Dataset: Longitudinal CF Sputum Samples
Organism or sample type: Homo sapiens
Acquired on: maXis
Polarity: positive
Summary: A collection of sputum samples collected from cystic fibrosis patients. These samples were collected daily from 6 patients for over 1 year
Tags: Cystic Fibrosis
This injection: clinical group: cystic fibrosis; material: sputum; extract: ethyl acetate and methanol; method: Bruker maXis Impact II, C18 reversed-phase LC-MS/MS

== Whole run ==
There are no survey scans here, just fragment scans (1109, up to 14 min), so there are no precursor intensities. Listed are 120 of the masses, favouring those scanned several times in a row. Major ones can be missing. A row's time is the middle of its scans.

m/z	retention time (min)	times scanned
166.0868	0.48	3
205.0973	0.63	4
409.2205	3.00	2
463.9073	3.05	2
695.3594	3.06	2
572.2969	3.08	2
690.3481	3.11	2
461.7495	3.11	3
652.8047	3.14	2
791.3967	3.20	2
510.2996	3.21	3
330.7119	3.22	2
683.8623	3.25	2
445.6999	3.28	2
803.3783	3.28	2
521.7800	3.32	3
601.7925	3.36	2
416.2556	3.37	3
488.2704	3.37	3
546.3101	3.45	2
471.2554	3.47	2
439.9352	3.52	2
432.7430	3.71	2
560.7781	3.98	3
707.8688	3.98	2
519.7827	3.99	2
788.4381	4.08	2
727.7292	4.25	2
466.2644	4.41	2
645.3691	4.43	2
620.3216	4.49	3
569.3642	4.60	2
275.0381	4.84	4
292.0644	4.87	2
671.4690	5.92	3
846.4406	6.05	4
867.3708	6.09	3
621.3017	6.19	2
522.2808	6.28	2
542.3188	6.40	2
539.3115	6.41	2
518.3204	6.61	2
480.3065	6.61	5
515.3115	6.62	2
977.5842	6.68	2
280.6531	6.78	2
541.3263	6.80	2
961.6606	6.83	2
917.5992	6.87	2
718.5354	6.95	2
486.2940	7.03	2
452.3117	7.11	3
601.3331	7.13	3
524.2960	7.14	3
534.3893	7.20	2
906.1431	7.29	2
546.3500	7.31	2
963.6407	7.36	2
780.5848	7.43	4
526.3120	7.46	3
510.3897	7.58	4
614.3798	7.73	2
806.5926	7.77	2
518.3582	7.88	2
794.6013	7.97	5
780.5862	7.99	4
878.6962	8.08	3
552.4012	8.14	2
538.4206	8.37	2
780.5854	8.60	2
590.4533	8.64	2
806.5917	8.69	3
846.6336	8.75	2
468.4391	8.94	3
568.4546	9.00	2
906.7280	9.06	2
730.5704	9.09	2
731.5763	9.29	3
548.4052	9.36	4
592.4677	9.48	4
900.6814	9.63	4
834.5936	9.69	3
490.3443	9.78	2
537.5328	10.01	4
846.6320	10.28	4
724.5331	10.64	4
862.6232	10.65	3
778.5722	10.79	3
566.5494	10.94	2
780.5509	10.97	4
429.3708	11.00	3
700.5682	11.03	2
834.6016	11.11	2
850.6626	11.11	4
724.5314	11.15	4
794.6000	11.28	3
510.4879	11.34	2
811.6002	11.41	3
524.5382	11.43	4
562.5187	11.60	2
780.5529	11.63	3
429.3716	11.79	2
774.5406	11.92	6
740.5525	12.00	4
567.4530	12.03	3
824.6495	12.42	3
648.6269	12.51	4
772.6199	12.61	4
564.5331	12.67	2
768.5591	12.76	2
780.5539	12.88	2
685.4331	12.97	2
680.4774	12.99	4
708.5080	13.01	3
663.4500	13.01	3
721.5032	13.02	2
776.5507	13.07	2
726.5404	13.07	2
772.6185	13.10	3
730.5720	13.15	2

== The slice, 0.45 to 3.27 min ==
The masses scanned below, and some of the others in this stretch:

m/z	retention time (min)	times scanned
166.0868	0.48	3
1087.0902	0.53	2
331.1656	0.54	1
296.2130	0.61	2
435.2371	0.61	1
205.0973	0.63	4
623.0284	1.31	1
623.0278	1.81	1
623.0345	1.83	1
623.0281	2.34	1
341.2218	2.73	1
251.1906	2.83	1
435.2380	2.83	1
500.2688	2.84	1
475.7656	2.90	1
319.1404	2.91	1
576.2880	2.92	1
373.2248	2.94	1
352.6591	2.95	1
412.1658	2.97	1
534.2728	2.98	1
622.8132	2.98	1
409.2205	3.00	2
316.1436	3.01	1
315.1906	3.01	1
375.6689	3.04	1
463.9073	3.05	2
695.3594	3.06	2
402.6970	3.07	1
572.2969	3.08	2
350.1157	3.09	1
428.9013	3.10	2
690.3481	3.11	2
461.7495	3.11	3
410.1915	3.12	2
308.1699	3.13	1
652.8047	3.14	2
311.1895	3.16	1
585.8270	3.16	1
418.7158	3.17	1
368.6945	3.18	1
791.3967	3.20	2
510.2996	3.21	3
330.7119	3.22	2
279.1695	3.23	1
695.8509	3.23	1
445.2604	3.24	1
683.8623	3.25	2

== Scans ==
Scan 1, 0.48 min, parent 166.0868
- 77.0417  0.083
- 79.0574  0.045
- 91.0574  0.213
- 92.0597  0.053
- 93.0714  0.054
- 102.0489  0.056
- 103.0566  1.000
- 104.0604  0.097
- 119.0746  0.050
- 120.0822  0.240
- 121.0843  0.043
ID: Precursor loses CH2O2 to 120.0822. Ion formula probably C9H12NO2+. A better scan would help confirm this. Much of the strong signal is not assigned to this ion.

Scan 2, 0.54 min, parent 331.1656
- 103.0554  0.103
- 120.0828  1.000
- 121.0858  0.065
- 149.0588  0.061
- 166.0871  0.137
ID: Ion formula probably C18H23N2O4+. This ion alone may not settle the call. Much of the strong signal is not assigned to this ion.

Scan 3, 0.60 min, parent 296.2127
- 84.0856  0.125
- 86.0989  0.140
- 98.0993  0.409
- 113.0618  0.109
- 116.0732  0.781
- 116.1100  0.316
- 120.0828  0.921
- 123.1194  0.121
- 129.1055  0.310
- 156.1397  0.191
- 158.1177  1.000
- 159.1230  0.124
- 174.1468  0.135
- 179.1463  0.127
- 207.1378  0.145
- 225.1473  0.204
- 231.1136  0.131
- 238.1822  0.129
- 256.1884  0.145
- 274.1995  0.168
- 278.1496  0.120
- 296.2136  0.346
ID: Formula: undetermined. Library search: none.

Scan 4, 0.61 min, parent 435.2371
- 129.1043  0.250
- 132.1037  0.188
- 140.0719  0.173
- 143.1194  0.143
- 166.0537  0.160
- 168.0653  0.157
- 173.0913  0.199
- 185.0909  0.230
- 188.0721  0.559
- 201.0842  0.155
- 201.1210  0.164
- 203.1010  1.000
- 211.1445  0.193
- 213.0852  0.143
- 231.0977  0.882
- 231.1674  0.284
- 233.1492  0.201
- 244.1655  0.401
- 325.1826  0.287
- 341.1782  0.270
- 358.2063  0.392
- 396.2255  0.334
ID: By mass alone: 143.1194 C7H15N2O+, 140.0719 C7H10NO2+, 132.1037 C6H14NO2+. Formula: undetermined. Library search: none.

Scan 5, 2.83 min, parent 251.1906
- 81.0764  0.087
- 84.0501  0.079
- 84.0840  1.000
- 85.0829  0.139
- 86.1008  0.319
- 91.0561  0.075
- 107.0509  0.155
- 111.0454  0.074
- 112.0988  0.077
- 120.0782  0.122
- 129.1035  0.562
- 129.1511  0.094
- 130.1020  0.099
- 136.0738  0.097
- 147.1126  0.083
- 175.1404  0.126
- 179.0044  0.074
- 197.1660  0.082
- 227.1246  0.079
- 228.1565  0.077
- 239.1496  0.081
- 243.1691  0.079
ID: Formula: undetermined. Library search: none.

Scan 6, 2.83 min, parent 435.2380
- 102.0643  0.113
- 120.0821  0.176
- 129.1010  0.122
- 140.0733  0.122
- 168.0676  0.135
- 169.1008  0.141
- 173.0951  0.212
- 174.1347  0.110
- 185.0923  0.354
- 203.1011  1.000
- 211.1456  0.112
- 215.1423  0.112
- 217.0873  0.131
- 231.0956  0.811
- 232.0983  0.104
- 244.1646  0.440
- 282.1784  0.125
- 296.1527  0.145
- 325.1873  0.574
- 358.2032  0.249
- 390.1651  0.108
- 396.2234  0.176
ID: By mass alone: 174.1347 C6H16N5O+, 120.0821 C8H10N+. Commonly read as 120.0821 (phenylalanine immonium), though other structures fit. Formula: undetermined. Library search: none.

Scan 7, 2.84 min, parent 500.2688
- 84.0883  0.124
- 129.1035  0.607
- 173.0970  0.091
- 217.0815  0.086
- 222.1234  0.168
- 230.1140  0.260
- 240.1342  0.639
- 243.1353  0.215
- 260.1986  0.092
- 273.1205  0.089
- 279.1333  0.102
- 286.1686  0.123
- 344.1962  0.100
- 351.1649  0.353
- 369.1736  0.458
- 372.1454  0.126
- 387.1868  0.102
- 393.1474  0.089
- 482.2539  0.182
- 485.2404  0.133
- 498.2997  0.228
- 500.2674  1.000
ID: By mass alone: 129.1035 C6H13N2O+. Formula: undetermined. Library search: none.

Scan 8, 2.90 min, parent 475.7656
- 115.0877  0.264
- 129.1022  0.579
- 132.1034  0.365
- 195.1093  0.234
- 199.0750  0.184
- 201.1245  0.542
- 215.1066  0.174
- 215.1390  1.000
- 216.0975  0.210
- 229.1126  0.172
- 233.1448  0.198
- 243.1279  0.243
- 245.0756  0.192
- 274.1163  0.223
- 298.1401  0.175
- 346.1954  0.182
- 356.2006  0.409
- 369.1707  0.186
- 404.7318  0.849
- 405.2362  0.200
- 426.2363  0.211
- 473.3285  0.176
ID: By mass alone: 132.1034 C6H14NO2+, 115.0877 C5H11N2O+. Formula: undetermined. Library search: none.

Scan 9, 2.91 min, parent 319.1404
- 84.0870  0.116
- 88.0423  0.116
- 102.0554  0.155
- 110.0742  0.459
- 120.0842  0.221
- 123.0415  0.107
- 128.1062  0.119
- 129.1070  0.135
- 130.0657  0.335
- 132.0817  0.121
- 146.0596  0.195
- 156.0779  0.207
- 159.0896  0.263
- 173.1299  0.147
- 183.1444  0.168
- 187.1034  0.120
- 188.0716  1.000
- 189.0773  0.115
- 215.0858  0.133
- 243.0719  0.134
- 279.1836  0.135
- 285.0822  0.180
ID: By mass alone: 132.0817 C9H10N+, 130.0657 C9H8N+, 102.0554 C4H8NO2+. Commonly read as 130.0657 (indole methylene), though other structures fit. Formula: undetermined. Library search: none.

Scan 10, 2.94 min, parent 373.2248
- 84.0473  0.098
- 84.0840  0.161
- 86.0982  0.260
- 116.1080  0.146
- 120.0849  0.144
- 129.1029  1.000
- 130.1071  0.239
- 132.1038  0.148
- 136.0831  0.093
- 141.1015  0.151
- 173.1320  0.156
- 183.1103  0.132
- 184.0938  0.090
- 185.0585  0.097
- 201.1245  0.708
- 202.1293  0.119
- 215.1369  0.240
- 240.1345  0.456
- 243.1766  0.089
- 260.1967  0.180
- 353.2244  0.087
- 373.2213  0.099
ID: Formula: undetermined. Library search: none.

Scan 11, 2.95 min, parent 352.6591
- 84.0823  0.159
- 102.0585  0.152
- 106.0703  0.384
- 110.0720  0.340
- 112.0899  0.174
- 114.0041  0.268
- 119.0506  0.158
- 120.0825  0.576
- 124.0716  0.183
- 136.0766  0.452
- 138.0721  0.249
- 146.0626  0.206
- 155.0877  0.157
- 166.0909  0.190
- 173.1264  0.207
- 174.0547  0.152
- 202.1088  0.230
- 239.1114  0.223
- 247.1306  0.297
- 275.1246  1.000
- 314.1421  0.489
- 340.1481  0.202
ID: By mass alone: 120.0825 C8H10N+, 84.0823 C5H10N+. Commonly read as 120.0825 (phenylalanine immonium), 84.0823 (lysine or pipecolate immonium), though other structures fit. Formula: undetermined. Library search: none.

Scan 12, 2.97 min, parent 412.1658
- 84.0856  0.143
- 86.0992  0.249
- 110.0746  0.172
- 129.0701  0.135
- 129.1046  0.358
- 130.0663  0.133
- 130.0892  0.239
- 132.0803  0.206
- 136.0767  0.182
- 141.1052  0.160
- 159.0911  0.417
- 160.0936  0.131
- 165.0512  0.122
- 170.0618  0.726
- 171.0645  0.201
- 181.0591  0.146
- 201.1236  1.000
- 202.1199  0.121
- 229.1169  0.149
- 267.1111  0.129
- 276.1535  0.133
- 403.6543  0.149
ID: By mass alone: 130.0663 C9H8N+, 129.0701 C10H9+. Formula: undetermined. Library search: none.

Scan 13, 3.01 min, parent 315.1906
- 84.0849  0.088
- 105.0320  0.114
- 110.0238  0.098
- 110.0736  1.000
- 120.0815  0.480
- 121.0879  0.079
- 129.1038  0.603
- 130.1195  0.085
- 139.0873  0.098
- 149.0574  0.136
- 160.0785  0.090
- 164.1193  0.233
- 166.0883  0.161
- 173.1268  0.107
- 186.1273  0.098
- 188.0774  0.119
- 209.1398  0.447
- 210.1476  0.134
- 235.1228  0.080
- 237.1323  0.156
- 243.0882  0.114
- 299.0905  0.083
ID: Ion formula probably C15H27N2O5+. A better scan would help confirm this.

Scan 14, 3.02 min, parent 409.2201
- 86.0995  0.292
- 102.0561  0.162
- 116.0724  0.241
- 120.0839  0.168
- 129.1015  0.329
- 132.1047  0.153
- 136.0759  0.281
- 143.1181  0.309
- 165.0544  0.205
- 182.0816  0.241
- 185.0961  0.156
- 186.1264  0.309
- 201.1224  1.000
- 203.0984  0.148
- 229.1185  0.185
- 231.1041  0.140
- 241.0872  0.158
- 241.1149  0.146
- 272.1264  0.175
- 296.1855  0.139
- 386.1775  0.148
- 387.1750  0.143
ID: By mass alone: 102.0561 C4H8NO2+. Formula: undetermined. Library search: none.

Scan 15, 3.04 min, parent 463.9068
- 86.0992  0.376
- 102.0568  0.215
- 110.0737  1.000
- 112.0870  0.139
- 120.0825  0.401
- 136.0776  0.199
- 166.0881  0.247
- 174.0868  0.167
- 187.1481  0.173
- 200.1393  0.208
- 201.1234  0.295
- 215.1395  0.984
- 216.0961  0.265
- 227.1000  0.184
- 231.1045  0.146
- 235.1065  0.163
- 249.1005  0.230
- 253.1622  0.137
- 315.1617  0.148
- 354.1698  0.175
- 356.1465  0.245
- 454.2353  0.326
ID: By mass alone: 120.0825 C8H10N+. Commonly read as 120.0825 (phenylalanine immonium), though other structures fit. Formula: undetermined. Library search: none.

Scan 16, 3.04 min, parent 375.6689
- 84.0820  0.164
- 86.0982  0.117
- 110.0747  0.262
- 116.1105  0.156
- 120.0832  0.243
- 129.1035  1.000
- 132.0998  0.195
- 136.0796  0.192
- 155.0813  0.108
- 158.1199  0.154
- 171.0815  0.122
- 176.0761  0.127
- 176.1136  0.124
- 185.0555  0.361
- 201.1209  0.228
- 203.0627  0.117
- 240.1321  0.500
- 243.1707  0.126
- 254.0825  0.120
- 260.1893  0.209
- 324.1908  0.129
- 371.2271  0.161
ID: By mass alone: 129.1035 C6H13N2O+, 84.0820 C5H10N+. Commonly read as 84.0820 (lysine or pipecolate immonium), though other structures fit. Formula: undetermined. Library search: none.

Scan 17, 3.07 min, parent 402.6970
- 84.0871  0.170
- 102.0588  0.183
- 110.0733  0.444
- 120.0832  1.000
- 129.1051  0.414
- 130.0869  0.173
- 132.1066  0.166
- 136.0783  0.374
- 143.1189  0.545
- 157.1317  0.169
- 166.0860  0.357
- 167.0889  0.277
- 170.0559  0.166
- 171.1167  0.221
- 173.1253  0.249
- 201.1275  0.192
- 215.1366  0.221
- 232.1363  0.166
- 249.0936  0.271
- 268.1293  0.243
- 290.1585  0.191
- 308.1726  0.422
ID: By mass alone: 170.0559 C6H8N3O3+. Formula: undetermined. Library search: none.

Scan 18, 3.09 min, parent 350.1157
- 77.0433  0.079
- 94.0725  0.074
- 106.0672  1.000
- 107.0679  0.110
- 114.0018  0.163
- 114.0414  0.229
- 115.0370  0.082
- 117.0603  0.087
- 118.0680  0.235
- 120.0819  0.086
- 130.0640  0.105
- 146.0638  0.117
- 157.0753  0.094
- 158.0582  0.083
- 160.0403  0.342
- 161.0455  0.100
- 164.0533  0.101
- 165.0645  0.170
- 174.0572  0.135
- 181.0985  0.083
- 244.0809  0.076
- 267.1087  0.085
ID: Fragment formulas: 160.0403 C9H6NO2+, 118.0680 C5H12NS+. Ampicillin, CC1(C)SC2C(NC(=O)C(N)c3ccccc3)C(=O)N2C1C(=O)O or a close isomer (C16H19N3O4S, [M+H]+).

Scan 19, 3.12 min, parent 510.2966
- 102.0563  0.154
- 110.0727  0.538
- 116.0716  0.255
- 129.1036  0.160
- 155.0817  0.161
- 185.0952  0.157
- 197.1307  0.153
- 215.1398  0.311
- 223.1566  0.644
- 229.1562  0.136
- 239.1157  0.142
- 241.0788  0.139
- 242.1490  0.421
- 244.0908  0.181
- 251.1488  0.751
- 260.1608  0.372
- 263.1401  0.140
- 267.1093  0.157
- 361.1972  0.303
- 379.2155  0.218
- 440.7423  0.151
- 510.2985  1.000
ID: By mass alone: 129.1036 C6H13N2O+, 116.0716 C5H10NO2+, 102.0563 C4H8NO2+. Formula: undetermined. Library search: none.

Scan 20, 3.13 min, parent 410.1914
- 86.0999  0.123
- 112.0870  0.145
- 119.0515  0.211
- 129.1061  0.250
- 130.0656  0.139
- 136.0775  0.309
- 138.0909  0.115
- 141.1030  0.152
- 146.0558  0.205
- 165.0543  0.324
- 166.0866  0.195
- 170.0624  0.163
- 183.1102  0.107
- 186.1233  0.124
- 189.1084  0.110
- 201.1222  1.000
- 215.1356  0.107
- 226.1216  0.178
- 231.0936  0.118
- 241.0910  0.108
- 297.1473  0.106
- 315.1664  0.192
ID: Fragment formulas: 166.0866 C9H12NO2+, 146.0558 C4H8N3O3+, 141.1030 C7H13N2O+, 136.0775 C8H10NO+. Ion formula probably C19H28N3O7+.
Structure candidates for C19H27N3O7 [M+H]+, most likely first: Asp-Ile-Tyr, CCC(C)C(NC(=O)C(N)CC(=O)O)C(=O)NC(Cc1ccc(O)cc1)C(=O)O 0.14; Asp-Leu-Tyr, CC(C)CC(NC(=O)C(N)CC(=O)O)C(=O)NC(Cc1ccc(O)cc1)C(=O)O 0.09; Ile-Asp-Tyr, CCC(C)C(N)C(=O)NC(CC(=O)O)C(=O)NC(Cc1ccc(O)cc1)C(=O)O 0.09; Leu-Asp-Tyr, CC(C)CC(N)C(=O)NC(CC(=O)O)C(=O)NC(Cc1ccc(O)cc1)C(=O)O 0.08; Val-Glu-Tyr, CC(C)C(N)C(=O)NC(CCC(=O)O)C(=O)NC(Cc1ccc(O)cc1)C(=O)O 0.03; other 0.57

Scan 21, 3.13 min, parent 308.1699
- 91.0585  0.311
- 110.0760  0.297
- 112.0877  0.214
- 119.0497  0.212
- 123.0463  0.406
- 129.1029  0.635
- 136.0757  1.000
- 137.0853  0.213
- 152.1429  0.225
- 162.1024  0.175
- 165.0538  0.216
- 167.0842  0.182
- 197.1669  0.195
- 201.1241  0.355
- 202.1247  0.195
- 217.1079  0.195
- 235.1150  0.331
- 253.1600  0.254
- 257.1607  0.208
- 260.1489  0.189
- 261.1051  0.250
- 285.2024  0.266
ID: Precursor loses C3H9NO2 to 217.1079. Ion formula probably C13H26NO7+. The call may need more than this one scan. Much of the strong signal is not assigned to this ion.

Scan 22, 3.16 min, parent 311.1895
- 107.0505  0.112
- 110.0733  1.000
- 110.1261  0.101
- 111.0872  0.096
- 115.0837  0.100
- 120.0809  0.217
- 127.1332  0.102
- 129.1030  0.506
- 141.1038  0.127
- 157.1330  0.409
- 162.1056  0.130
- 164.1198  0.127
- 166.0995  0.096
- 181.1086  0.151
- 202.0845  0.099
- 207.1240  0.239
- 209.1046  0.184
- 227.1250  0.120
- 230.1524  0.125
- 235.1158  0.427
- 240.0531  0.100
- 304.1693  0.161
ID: By mass alone: 141.1038 C7H13N2O+, 120.0809 C8H10N+, 107.0505 C7H7O+. Commonly read as 120.0809 (phenylalanine immonium), though other structures fit. Formula: undetermined. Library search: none.

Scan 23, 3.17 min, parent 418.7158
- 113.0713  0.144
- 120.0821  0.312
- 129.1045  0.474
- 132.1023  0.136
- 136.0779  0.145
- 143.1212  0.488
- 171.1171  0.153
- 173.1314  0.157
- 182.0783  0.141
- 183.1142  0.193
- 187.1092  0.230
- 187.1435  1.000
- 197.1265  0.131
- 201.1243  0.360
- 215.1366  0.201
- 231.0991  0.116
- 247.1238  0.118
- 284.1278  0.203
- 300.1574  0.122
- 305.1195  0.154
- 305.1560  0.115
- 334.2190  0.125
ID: By mass alone: 120.0821 C8H10N+, 113.0713 C5H9N2O+. Commonly read as 120.0821 (phenylalanine immonium), though other structures fit. Formula: undetermined. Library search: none.

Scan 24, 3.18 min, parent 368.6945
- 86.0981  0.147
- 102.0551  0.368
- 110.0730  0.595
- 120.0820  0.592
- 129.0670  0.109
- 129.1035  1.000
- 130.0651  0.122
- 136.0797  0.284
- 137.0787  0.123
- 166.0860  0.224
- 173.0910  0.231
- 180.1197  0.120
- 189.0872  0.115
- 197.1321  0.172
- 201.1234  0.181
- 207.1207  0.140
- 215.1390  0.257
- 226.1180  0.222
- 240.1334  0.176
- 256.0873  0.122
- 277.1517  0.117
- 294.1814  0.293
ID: By mass alone: 129.1035 C6H13N2O+, 120.0820 C8H10N+, 102.0551 C4H8NO2+. Commonly read as 120.0820 (phenylalanine immonium), though other structures fit. Formula: undetermined. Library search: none.

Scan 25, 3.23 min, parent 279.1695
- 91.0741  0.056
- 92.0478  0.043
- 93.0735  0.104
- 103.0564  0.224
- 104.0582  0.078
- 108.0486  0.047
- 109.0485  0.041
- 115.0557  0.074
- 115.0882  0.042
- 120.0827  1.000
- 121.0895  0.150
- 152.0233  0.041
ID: The ion is C15H23N2O3+. A better scan would help confirm this. Much of the strong signal is not assigned to this ion.

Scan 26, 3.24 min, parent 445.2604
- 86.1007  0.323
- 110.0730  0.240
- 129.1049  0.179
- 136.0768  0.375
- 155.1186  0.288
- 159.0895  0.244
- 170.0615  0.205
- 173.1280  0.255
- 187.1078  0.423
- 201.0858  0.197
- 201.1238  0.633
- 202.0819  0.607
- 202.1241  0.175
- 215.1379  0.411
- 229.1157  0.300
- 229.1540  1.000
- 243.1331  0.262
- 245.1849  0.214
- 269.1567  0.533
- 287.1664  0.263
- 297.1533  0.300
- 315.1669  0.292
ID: Ion formula probably C20H37N4O7+. A better scan would help confirm this.

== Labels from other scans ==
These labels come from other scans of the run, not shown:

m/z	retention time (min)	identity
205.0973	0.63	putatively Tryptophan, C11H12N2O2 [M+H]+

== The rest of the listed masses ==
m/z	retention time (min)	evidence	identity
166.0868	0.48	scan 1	tentatively C9H12NO2+ (the spectrum may be mixed)
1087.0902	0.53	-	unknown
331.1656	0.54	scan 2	tentatively C18H23N2O4+ (the spectrum may be mixed)
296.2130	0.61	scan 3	unknown
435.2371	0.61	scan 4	unknown
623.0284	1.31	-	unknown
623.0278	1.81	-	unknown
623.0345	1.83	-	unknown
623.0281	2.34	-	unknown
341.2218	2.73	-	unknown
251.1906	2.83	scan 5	unknown
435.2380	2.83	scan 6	unknown
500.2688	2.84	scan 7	unknown
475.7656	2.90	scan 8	unknown
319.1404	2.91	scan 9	unknown
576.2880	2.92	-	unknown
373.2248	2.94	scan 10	unknown
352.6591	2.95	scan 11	unknown
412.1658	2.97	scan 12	unknown
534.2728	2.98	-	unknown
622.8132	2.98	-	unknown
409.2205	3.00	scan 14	unknown
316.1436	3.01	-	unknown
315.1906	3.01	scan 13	tentatively C15H27N2O5+
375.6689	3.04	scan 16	unknown
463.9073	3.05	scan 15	unknown
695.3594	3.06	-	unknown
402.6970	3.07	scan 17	unknown
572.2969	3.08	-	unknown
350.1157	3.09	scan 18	likely Ampicillin or an isomer, C16H19N3O4S [M+H]+
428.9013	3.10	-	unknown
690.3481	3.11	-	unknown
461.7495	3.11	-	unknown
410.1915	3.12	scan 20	tentatively C19H28N3O7+
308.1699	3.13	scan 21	tentatively C13H26NO7+ (the spectrum may be mixed)
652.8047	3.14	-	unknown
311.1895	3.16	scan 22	unknown
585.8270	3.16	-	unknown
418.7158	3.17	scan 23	unknown
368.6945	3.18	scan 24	unknown
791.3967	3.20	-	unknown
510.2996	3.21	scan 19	unknown
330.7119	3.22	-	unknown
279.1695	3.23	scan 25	probably C15H23N2O3+ (the spectrum may be mixed)
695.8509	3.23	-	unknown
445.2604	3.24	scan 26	tentatively C20H37N4O7+
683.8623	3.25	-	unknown